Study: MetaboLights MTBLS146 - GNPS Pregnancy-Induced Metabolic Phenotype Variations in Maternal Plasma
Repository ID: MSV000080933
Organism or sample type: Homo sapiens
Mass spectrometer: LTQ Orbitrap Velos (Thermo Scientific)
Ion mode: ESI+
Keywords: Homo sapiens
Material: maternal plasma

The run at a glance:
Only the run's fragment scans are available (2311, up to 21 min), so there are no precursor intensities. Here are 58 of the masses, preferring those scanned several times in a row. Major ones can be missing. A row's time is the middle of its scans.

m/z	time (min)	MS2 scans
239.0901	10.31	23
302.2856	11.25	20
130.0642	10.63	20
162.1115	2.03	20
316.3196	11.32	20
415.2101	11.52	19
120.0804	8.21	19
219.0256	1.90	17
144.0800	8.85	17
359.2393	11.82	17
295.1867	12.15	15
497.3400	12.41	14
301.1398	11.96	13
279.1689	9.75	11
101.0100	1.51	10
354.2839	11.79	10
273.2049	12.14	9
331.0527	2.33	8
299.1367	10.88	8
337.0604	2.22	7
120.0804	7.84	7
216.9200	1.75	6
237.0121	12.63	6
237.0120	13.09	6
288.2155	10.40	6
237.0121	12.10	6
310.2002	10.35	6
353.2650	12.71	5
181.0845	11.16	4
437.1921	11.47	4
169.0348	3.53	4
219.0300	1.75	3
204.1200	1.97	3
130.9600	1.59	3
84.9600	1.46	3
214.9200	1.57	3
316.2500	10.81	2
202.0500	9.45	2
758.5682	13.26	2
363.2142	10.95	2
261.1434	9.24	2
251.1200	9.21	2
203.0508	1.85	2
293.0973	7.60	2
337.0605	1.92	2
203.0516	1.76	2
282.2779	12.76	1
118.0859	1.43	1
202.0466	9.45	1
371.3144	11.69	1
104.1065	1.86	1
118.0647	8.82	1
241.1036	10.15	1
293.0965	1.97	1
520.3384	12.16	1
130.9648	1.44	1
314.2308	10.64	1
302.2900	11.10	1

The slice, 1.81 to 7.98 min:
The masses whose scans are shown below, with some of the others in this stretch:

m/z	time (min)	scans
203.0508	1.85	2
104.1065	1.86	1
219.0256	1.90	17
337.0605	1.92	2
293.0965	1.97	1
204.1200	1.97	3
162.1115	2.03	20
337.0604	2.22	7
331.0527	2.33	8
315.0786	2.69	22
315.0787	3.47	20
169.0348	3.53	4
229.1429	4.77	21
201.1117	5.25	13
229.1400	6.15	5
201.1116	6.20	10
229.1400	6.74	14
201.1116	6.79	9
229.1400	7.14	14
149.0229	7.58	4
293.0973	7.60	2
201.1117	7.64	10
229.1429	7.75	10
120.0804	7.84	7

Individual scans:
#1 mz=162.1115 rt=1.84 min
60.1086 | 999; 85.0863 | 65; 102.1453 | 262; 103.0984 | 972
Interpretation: Best ion formula, uncertain: C7H16NO3+. This scan alone may not settle the call. Some main peaks are unassigned, so the spectrum may be mixed.

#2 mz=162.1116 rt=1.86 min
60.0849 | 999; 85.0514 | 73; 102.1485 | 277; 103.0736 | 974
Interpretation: Best ion formula, uncertain: C7H16NO3+. This scan alone may not settle the call. Some main peaks are unassigned, so the spectrum may be mixed.

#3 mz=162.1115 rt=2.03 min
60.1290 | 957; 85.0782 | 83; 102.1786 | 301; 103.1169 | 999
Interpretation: Best ion formula, uncertain: C7H16NO3+. Another ion of the same compound would help confirm this. Some main peaks are unassigned, so the spectrum may be mixed.

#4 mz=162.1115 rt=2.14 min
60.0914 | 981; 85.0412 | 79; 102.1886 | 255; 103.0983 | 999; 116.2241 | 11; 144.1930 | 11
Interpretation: Best ion formula, uncertain: C7H16NO3+. This scan alone may not settle the call. Some main peaks are unassigned, so the spectrum may be mixed.

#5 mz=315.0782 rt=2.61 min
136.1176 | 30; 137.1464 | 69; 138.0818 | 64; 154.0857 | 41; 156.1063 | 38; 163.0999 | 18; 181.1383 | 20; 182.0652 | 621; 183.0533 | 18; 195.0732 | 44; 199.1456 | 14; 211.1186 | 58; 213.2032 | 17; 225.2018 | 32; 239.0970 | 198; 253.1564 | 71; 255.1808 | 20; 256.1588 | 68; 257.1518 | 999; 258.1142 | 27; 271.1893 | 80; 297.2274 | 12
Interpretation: Best ion formula, uncertain: C10H16N2NaO8+. This scan alone may not settle the call. Some main peaks are unassigned, so the spectrum may be mixed.

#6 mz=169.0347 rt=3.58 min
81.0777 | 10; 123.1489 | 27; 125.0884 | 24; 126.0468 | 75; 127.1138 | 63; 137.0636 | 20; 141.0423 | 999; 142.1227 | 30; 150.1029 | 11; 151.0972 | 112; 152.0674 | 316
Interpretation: Likely Uric acid, O=c1[nH]c(=O)c2[nH]c(O)nc2[nH]1 (C5H4N4O3, [M+H]+). This scan alone may not settle the call. Confidence 0.79.
Possible structures for C5H4N4O3 [M+H]+ (probability):
  Uric acid, O=c1[nH]c(=O)c2[nH]c(O)nc2[nH]1 (0.79)
  none of these (0.21)
Peak formulas, by exact mass:
  141.0423 C4H5N4O2+ (CO lost)

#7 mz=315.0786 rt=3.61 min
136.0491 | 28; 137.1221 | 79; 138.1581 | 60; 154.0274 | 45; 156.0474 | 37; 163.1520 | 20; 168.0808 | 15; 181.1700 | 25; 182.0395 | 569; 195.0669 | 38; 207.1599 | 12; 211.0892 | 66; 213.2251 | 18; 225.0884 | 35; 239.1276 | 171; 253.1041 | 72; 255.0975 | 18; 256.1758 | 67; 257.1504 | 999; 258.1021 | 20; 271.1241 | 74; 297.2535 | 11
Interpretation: Best ion formula, uncertain: C10H16N2NaO8+. This scan alone may not settle the call. Some main peaks are unassigned, so the spectrum may be mixed.

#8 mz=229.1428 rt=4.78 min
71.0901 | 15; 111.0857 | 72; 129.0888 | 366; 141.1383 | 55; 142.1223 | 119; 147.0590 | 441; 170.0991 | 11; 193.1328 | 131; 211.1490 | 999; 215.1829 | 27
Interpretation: The ion is C12H21O4+. This scan alone may not settle the call. Some main peaks are unassigned, so the spectrum may be mixed.

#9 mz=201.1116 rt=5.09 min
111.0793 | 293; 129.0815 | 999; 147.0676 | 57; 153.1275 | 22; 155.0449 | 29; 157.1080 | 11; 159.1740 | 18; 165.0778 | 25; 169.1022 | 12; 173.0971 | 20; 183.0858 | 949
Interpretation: Best ion formula, uncertain: C10H17O4+. This scan alone may not settle the call. Some main peaks are unassigned, so the spectrum may be mixed.

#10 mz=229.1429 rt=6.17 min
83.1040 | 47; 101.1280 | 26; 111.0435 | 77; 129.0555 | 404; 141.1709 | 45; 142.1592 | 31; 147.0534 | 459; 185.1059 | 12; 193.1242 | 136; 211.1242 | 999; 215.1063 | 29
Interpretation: The ion is C12H21O4+. This scan alone may not settle the call. Some main peaks are unassigned, so the spectrum may be mixed.

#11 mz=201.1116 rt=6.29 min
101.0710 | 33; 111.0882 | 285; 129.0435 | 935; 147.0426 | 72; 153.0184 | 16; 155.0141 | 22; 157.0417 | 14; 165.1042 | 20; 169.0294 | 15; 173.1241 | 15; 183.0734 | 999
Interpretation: Best ion formula, uncertain: C10H17O4+. This scan alone may not settle the call. Some main peaks are unassigned, so the spectrum may be mixed.

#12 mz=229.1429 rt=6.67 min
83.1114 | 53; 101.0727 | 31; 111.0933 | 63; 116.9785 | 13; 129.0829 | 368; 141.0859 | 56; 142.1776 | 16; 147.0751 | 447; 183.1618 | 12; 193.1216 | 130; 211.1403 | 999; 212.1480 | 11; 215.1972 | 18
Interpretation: The ion is C12H21O4+. This scan alone may not settle the call. Some main peaks are unassigned, so the spectrum may be mixed.

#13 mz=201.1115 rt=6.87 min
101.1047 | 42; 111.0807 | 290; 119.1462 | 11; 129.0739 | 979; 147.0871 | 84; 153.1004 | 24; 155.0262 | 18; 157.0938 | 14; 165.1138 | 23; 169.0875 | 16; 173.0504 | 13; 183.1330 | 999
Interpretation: Best ion formula, uncertain: C10H17O4+. This scan alone may not settle the call. Some main peaks are unassigned, so the spectrum may be mixed.

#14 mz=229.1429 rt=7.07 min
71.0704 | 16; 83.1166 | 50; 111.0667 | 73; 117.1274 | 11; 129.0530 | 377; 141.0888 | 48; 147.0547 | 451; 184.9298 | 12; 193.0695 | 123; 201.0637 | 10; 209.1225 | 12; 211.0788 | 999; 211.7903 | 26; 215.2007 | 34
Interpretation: The ion is C12H21O4+. This scan alone may not settle the call. Some main peaks are unassigned, so the spectrum may be mixed.

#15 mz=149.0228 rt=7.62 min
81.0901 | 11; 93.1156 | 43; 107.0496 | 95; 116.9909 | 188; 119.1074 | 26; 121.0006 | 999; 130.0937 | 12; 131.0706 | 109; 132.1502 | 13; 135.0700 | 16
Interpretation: Best ion formula, uncertain: C8H5O3+. This scan alone may not settle the call. Some main peaks are unassigned, so the spectrum may be mixed.

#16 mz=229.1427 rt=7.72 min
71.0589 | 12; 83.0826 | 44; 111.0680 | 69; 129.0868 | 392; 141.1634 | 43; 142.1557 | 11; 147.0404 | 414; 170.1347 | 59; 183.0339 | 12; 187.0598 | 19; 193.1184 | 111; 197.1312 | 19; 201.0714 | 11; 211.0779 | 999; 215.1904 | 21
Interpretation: Best ion formula, uncertain: C12H21O4+. This scan alone may not settle the call. Some main peaks are unassigned, so the spectrum may be mixed.

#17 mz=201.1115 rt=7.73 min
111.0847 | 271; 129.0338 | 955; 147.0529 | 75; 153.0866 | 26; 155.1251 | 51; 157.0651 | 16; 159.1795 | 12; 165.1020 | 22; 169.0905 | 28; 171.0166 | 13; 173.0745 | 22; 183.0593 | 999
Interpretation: Best ion formula, uncertain: C10H17O4+. This scan alone may not settle the call. Some main peaks are unassigned, so the spectrum may be mixed.

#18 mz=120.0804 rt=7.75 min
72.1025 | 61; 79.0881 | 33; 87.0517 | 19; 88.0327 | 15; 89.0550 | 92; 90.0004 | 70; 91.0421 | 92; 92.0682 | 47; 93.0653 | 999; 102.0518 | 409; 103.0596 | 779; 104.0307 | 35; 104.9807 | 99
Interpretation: Best ion formula, uncertain: C8H10N+. This scan alone may not settle the call. Some main peaks are unassigned, so the spectrum may be mixed.

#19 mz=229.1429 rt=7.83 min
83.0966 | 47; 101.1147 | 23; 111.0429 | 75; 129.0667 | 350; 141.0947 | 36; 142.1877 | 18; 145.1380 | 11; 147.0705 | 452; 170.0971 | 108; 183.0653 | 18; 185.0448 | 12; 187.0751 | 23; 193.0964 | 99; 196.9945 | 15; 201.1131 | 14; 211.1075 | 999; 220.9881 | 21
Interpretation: Best ion formula, uncertain: C12H21O4+. This scan alone may not settle the call. Some main peaks are unassigned, so the spectrum may be mixed.

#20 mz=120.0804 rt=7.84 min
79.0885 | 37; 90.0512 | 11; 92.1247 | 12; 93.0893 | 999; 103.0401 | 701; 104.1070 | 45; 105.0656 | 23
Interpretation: Best ion formula, uncertain: C8H10N+. This scan alone may not settle the call. Some main peaks are unassigned, so the spectrum may be mixed.

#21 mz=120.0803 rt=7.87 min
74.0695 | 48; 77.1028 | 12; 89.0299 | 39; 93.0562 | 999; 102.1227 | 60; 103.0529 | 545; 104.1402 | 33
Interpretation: Best ion formula, uncertain: C8H10N+. This scan alone may not settle the call. Confidence 0.74.
Peak formulas, by exact mass:
  103.0529 C8H7+ (NH3 lost)

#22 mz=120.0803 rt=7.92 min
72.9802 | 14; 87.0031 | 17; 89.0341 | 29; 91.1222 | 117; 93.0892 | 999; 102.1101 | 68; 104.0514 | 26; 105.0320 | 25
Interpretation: Best ion formula, uncertain: C8H10N+. This scan alone may not settle the call. Some main peaks are unassigned, so the spectrum may be mixed.

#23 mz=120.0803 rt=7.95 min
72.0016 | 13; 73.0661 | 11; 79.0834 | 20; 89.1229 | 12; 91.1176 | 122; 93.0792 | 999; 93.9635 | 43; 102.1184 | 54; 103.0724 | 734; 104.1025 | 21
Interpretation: Best ion formula, uncertain: C8H10N+. This scan alone may not settle the call. Some main peaks are unassigned, so the spectrum may be mixed.

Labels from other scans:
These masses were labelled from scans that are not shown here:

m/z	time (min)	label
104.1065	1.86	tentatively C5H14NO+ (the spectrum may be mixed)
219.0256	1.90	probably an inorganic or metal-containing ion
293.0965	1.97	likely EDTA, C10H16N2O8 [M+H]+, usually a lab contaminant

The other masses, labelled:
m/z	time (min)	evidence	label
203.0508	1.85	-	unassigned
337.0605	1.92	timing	probably [M+2Na-H]+ of the molecule that gives 293.0965 (likely EDTA), usually a lab contaminant
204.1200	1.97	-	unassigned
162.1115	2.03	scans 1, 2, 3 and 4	tentatively C7H16NO3+ (the spectrum may be mixed)
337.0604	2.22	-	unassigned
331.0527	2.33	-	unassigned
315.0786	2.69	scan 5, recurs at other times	tentatively C10H16N2NaO8+ (the spectrum may be mixed) (perhaps background, or a peak's tail)
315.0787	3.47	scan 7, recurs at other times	tentatively C10H16N2NaO8+ (the spectrum may be mixed) (perhaps background, or a peak's tail)
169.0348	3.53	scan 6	likely Uric acid, C5H4N4O3 [M+H]+
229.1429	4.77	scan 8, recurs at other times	probably C12H21O4+ (the spectrum may be mixed) (perhaps background, or a peak's tail)
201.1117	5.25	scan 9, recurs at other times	tentatively C10H17O4+ (the spectrum may be mixed) (perhaps background, or a peak's tail)
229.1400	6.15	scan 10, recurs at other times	probably C12H21O4+ (the spectrum may be mixed) (perhaps background, or a peak's tail)
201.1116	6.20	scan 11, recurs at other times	tentatively C10H17O4+ (the spectrum may be mixed) (perhaps background, or a peak's tail)
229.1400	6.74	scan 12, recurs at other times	probably C12H21O4+ (the spectrum may be mixed) (perhaps background, or a peak's tail)
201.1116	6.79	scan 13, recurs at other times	tentatively C10H17O4+ (the spectrum may be mixed) (perhaps background, or a peak's tail)
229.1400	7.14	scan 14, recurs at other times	probably C12H21O4+ (the spectrum may be mixed) (perhaps background, or a peak's tail)
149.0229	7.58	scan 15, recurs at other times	tentatively C8H5O3+ (the spectrum may be mixed) (perhaps background, or a peak's tail)
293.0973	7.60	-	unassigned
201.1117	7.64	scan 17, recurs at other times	tentatively C10H17O4+ (the spectrum may be mixed) (perhaps background, or a peak's tail)
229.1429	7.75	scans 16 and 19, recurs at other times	tentatively C12H21O4+ (the spectrum may be mixed) (perhaps background, or a peak's tail)
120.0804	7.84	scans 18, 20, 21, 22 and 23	tentatively C8H10N+ (the spectrum may be mixed)

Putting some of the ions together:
- At 1.97 min, 2 masses probably come from one molecule, likely EDTA (C10H16N2O8), usually a lab contaminant: 293.0965 [M+H]+ and 337.0605 [M+2Na-H]+.